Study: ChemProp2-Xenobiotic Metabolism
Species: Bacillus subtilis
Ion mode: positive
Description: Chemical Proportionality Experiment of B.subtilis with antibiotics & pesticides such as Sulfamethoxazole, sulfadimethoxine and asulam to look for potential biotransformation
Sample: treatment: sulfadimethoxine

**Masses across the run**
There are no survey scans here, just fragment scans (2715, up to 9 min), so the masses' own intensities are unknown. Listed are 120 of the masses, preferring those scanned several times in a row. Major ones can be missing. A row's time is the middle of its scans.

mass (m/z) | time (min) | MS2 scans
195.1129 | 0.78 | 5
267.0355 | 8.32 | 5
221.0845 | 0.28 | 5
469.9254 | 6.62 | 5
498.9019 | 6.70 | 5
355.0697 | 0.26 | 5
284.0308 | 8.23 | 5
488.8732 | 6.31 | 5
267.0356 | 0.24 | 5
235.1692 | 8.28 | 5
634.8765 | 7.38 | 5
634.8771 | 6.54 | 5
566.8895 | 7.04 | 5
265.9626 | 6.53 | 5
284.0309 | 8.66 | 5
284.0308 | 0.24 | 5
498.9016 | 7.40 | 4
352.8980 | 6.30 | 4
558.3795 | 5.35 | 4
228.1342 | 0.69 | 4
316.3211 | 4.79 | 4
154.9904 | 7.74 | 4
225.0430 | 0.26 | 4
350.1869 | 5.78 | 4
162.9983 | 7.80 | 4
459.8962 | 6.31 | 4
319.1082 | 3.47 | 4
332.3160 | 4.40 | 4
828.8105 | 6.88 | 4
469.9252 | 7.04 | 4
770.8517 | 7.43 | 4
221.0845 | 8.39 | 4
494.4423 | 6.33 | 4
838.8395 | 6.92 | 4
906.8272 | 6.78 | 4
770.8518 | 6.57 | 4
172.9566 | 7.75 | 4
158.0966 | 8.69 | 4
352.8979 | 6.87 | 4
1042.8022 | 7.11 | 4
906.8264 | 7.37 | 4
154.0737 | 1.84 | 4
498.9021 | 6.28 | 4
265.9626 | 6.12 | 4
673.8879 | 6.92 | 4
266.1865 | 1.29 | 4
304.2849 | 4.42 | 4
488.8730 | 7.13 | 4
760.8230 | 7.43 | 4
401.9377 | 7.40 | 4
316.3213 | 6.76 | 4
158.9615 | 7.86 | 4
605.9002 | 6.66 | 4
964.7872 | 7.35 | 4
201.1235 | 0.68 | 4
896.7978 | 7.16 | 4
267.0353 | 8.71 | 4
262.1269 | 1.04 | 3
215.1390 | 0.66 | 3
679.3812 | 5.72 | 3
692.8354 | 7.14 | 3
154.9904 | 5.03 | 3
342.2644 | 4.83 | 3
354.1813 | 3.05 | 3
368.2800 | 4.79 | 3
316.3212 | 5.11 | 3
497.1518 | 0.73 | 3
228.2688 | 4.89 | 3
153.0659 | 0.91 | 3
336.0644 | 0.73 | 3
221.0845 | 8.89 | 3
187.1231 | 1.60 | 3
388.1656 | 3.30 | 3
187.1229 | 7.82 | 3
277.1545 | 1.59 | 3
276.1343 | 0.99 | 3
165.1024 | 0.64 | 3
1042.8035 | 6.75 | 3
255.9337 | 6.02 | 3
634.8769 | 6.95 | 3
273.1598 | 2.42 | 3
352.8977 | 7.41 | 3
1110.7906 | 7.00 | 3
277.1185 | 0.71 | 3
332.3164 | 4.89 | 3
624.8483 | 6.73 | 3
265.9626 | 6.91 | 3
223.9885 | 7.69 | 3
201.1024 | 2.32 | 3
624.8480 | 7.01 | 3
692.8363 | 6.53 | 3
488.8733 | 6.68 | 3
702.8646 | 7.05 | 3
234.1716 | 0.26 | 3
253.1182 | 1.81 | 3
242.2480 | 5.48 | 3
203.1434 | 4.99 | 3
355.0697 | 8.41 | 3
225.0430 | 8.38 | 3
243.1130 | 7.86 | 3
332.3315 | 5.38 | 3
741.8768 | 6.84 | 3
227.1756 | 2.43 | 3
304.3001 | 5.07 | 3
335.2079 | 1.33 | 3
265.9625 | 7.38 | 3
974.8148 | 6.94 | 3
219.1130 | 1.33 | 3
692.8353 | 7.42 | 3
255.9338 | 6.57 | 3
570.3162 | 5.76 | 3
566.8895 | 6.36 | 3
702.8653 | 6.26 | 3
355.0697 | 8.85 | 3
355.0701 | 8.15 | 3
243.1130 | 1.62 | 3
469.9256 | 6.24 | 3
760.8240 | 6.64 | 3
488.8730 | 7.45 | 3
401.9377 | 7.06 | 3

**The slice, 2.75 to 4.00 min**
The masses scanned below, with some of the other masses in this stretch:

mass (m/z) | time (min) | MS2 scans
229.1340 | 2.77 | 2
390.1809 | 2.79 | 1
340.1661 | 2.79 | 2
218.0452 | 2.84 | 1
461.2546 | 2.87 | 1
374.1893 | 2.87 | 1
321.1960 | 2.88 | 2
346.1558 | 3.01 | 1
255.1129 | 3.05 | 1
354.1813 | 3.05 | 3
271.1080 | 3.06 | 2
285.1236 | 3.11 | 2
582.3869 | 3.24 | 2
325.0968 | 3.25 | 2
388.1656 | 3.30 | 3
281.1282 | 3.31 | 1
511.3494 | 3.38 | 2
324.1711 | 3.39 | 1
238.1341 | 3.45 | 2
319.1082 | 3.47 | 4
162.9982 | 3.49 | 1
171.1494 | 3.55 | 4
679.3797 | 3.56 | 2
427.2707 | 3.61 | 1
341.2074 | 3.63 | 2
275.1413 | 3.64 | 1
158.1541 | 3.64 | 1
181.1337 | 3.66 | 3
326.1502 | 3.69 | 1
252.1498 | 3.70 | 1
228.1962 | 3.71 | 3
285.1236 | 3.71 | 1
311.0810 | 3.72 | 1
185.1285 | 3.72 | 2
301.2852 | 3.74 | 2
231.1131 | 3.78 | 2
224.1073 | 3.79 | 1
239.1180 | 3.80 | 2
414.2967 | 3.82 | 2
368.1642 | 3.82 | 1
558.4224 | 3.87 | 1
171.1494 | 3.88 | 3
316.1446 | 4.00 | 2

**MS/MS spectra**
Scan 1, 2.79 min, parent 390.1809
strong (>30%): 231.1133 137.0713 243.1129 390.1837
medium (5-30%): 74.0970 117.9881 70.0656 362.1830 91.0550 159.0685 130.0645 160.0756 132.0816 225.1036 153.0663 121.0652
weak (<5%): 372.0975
Low-mass fragments fit 160.0756 C10H10NO+, 153.0663 C7H9N2O2+, 137.0713 C7H9N2O+, 132.0816 C9H10N+, 121.0652 C8H9O+, 74.0970 C4H12N+, 70.0656 C4H8N+. Candidate ion formulas, none certain: C23H24N3O3+, score 0.20.

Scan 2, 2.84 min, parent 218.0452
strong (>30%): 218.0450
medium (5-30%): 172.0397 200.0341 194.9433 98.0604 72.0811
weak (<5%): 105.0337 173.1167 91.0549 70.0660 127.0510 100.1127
Ion formula probably C11H8NO4+.

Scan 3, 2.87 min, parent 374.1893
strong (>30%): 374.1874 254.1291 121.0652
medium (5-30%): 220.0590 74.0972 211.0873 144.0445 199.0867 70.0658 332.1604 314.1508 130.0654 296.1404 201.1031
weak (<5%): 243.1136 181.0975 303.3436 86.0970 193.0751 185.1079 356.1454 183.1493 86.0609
Low-mass fragments fit 130.0654 C9H8N+, 121.0652 C8H9O+, 86.0970 C5H12N+.

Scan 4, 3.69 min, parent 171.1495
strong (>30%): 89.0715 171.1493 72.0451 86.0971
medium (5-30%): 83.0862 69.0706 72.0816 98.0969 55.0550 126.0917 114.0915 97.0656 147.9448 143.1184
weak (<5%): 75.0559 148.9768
C9H19N2O+; most likely C9H18N2O as [M+H]+. No structure assigned. Confidence 0.93.
Peaks:
- 171.1493 precursor
- 143.1184 C7H15N2O+
- 126.0917 C7H12NO+
- 114.0915 C6H12NO+
- 98.0969 C6H12N+
- 97.0656 C6H9O+
- 89.0715 C3H9N2O+
- 86.0971 C5H12N+
- 83.0862 C6H11+
- 75.0559 C2H7N2O+
- 72.0816 C4H10N+
- 72.0451 C3H6NO+
- 69.0706 C5H9+
- 55.0550 C4H7+
Chance of each structure for C9H18N2O [M+H]+:
- 23% 3-Cyclohexyl-1,1-dimethylurea, CN(C)C(=O)NC1CCCCC1
- 77% something else

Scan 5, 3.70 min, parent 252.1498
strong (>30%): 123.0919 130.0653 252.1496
C16H18N3+; most likely C16H17N3 as [M+H]+. No structure assigned. Confidence 0.99. Likely class: Indoles and derivatives.
Peaks:
- 252.1496 precursor
- 130.0653 C9H8N+
- 123.0919 C7H11N2+

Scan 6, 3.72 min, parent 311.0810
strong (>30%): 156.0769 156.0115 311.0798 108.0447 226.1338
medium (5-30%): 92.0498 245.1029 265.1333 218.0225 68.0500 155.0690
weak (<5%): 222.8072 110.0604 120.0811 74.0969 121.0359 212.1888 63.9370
Neutral formula C12H14N4O4S ([M+H]+); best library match Sulfadimethoxine, SMILES COc1cc(NS(=O)(=O)c2ccc(N)cc2)nc(OC)n1. The isomer Sulfadoxine (COc1ncnc(NS(=O)(=O)c2ccc(N)cc2)c1OC) fits about as well. Belongs to Benzenoids > Benzene and substituted derivatives.
Peaks:
- 311.0798 precursor
- 218.0225 C6H8N3O4S+
- 156.0769 C6H10N3O2+
- 156.0115 C6H6NO2S+
- 110.0604 C6H8NO+
- 108.0447 C6H6NO+
- 92.0498 C6H6N+

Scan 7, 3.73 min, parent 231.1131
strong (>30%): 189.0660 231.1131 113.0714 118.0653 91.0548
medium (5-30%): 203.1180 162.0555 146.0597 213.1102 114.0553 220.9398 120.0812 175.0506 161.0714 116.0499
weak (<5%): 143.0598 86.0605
Composition C13H15N2O2+; not identified further. Confidence 0.99.
Peaks:
- 231.1131 precursor
- 203.1180 C12H15N2O+
- 189.0660 C10H9N2O2+
- 175.0506 C9H7N2O2+
- 162.0555 C9H8NO2+
- 161.0714 C9H9N2O+
- 146.0597 C9H8NO+
- 143.0598 C9H7N2+
- 120.0812 C8H10N+
- 118.0653 C8H8N+
- 116.0499 C8H6N+
- 114.0553 C5H8NO2+
- 113.0714 C5H9N2O+
- 91.0548 C7H7+
- 86.0605 C4H8NO+
Chance of each structure for C13H14N2O2 [M+H]+:
- 8% CCC1NC(=O)C(=Cc2ccccc2)NC1=O (in silico)
- 6% 5-benzylidene-3-propylimidazolidine-2,4-dione, CCCN1C(=O)NC(=Cc2ccccc2)C1=O
- 86% something else

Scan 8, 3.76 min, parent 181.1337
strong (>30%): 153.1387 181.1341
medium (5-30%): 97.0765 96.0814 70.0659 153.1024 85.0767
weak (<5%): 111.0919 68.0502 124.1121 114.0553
Composition C10H17N2O+; not identified further. Confidence 1.00. Likely class: Carboxylic acids and derivatives.
Peaks:
- 181.1341 precursor
- 153.1387 C9H17N2+
- 153.1024 C8H13N2O+
- 124.1121 C8H14N+
- 111.0919 C6H11N2+
- 97.0765 C5H9N2+
- 96.0814 C6H10N+
- 85.0767 C4H9N2+
- 70.0659 C4H8N+
- 68.0502 C4H6N+

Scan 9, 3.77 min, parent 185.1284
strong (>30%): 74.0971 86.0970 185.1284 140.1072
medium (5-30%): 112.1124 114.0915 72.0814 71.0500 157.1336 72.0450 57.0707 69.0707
Composition C9H17N2O2+; not identified further. Confidence 1.00. Likely class: Carboxylic acids and derivatives.
Peaks:
- 185.1284 precursor
- 157.1336 C8H17N2O+
- 140.1072 C8H14NO+
- 114.0915 C6H12NO+
- 112.1124 C7H14N+
- 86.0970 C5H12N+
- 74.0971 C4H12N+
- 72.0814 C4H10N+
- 72.0450 C3H6NO+
- 71.0500 C4H7O+
- 69.0707 C5H9+
- 57.0707 C4H9+
Chance of each structure for C9H16N2O2 [M+H]+:
- 16% 3-methyl-6-(2-methylpropyl)piperazine-2,5-dione, CC(C)CC1NC(=O)C(C)NC1=O
- 8% 3-[(2S)-Butan-2-yl]-6-methylpiperazine-2,5-dione, CCC(C)C1NC(=O)C(C)NC1=O
- 76% something else

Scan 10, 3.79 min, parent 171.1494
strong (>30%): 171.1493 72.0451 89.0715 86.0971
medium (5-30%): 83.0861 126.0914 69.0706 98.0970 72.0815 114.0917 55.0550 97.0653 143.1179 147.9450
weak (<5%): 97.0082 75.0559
C9H19N2O+; most likely C9H18N2O as [M+H]+. No structure assigned. Confidence 0.94.
Peaks:
- 171.1493 precursor
- 143.1179 C7H15N2O+
- 126.0914 C7H12NO+
- 114.0917 C6H12NO+
- 98.0970 C6H12N+
- 97.0653 C6H9O+
- 89.0715 C3H9N2O+
- 86.0971 C5H12N+
- 83.0861 C6H11+
- 75.0559 C2H7N2O+
- 72.0815 C4H10N+
- 72.0451 C3H6NO+
- 69.0706 C5H9+
- 55.0550 C4H7+
Chance of each structure for C9H18N2O [M+H]+:
- 23% 3-Cyclohexyl-1,1-dimethylurea, CN(C)C(=O)NC1CCCCC1
- 77% something else

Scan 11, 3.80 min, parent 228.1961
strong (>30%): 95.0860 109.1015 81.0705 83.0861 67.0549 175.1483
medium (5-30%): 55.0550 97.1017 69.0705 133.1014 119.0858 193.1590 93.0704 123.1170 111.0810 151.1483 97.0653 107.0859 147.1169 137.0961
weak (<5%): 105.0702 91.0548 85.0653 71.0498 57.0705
Composition C13H26NO2+; not identified further. Confidence 1.00. Likely class: Fatty Acyls.
Peaks:
- 193.1590 C13H21O+
- 175.1483 C13H19+
- 151.1483 C11H19+
- 147.1169 C11H15+
- 133.1014 C10H13+
- 123.1170 C9H15+
- 119.0858 C9H11+
- 111.0810 C7H11O+
- 109.1015 C8H13+
- 107.0859 C8H11+
- 105.0702 C8H9+
- 97.1017 C7H13+
- 97.0653 C6H9O+
- 95.0860 C7H11+
- 93.0704 C7H9+
- 91.0548 C7H7+
- 85.0653 C5H9O+
- 83.0861 C6H11+
- 81.0705 C6H9+
- 71.0498 C4H7O+
- 69.0705 C5H9+
- 67.0549 C5H7+
- 57.0705 C4H9+
- 55.0550 C4H7+

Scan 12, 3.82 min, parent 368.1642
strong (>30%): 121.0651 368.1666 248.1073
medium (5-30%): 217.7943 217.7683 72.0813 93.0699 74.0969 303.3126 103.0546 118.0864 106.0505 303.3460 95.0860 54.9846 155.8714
Candidate ion formulas, none certain: C17H26N3O4S+, score 0.66; C25H22NO2+, score 0.34. If right, neutral C17H25N3O4S, [M+H]+. Under C17H26N3O4S+: peaks explained: 248.1073 C9H18N3O3S+, 121.0651 C8H9O+, 118.0864 C5H12NO2+, 106.0505 C3H8NO3+, 103.0546 C8H7+, 95.0860 C7H11+, 93.0699 C7H9+, 74.0969 C4H12N+, 72.0813 C4H10N+.

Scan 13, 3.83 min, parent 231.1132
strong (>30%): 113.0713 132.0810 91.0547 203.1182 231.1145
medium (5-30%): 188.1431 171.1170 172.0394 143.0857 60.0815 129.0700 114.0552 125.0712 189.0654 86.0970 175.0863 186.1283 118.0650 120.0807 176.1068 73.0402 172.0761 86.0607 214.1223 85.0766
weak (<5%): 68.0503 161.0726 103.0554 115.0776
Composition C13H15N2O2+; not identified further. Confidence 0.98.
Peaks:
- 231.1145 precursor
- 203.1182 C12H15N2O+
- 189.0654 C10H9N2O2+
- 176.1068 C11H14NO+
- 175.0863 C10H11N2O+
- 172.0761 C11H10NO+
- 172.0394 C10H6NO2+
- 143.0857 C11H11+
- 132.0810 C9H10N+
- 129.0700 C10H9+
- 125.0712 C6H9N2O+
- 120.0807 C8H10N+
- 118.0650 C8H8N+
- 114.0552 C5H8NO2+
- 113.0713 C5H9N2O+
- 103.0554 C8H7+
- 91.0547 C7H7+
- 86.0607 C4H8NO+
- 85.0766 C4H9N2+
- 73.0402 C2H5N2O+
- 68.0503 C4H6N+
- 60.0815 C3H10N+

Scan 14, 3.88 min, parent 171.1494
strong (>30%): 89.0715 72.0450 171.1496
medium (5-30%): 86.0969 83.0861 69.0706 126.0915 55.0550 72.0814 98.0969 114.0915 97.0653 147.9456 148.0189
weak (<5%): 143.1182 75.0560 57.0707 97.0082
C9H19N2O+; most likely C9H18N2O as [M+H]+. No structure assigned. Confidence 0.93.
Peaks:
- 171.1496 precursor
- 143.1182 C7H15N2O+
- 126.0915 C7H12NO+
- 114.0915 C6H12NO+
- 98.0969 C6H12N+
- 97.0653 C6H9O+
- 89.0715 C3H9N2O+
- 86.0969 C5H12N+
- 83.0861 C6H11+
- 75.0560 C2H7N2O+
- 72.0814 C4H10N+
- 72.0450 C3H6NO+
- 69.0706 C5H9+
- 57.0707 C4H9+
- 55.0550 C4H7+
Chance of each structure for C9H18N2O [M+H]+:
- 23% 3-Cyclohexyl-1,1-dimethylurea, CN(C)C(=O)NC1CCCCC1
- 77% something else

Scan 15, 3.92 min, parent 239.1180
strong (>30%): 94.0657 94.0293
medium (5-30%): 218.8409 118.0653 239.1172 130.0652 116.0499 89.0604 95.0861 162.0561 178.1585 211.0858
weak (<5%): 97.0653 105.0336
Ion formula probably C15H15N2O+. Confidence 0.78.
Peaks:
- 239.1172 precursor
- 130.0652 C9H8N+
- 118.0653 C8H8N+
- 116.0499 C8H6N+
- 105.0336 C7H5O+
- 97.0653 C6H9O+
- 95.0861 C7H11+
- 94.0657 C6H8N+
- 94.0293 C5H4NO+

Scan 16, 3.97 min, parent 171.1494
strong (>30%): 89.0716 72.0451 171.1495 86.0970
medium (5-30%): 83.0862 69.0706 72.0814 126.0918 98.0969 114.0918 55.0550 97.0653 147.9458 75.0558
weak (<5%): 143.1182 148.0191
C9H19N2O+; most likely C9H18N2O as [M+H]+. No structure assigned. Confidence 0.93.
Peaks:
- 171.1495 precursor
- 143.1182 C7H15N2O+
- 126.0918 C7H12NO+
- 114.0918 C6H12NO+
- 98.0969 C6H12N+
- 97.0653 C6H9O+
- 89.0716 C3H9N2O+
- 86.0970 C5H12N+
- 83.0862 C6H11+
- 75.0558 C2H7N2O+
- 72.0814 C4H10N+
- 72.0451 C3H6NO+
- 69.0706 C5H9+
- 55.0550 C4H7+
Chance of each structure for C9H18N2O [M+H]+:
- 23% 3-Cyclohexyl-1,1-dimethylurea, CN(C)C(=O)NC1CCCCC1
- 77% something else

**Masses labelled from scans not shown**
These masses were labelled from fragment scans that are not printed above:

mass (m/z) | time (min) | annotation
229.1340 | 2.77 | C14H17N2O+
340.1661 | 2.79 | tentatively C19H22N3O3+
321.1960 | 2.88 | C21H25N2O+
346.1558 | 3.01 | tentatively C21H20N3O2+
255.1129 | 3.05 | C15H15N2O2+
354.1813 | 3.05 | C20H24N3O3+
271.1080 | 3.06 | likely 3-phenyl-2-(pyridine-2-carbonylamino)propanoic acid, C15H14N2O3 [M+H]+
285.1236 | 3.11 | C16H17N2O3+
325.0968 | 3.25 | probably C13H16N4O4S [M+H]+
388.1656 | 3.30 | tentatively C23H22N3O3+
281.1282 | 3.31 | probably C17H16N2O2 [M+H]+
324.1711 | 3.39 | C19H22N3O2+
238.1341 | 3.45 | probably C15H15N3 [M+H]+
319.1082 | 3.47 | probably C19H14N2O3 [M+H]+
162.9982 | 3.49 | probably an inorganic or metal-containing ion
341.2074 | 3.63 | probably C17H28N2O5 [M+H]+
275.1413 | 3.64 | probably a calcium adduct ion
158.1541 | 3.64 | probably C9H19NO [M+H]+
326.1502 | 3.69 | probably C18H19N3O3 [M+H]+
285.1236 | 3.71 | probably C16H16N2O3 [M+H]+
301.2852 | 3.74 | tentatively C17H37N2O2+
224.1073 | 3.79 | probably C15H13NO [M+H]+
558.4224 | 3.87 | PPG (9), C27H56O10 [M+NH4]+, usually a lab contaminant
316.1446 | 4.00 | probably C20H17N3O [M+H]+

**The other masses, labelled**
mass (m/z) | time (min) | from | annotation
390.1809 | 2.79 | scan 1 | unlabelled
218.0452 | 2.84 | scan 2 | tentatively C11H8NO4+
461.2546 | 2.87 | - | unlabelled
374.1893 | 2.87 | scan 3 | unlabelled
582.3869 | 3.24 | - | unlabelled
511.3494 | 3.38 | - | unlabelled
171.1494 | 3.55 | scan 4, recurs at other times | probably C9H18N2O [M+H]+ (perhaps background, or a peak's tail)
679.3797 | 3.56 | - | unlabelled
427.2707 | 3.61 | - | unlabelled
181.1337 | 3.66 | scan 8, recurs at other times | C10H17N2O+ (perhaps background, or a peak's tail)
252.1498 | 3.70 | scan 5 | probably C16H17N3 [M+H]+
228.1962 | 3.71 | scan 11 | C13H26NO2+
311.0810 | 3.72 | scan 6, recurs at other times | putatively Sulfadimethoxine or an isomer, C12H14N4O4S [M+H]+, often an added standard (perhaps background, or a peak's tail)
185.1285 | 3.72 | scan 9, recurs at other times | C9H17N2O2+ (perhaps background, or a peak's tail)
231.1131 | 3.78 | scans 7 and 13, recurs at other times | C13H15N2O2+ (perhaps background, or a peak's tail)
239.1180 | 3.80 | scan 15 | tentatively C15H15N2O+
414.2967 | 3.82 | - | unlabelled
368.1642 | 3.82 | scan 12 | unlabelled
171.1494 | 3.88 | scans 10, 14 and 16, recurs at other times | probably C9H18N2O [M+H]+ (perhaps background, or a peak's tail)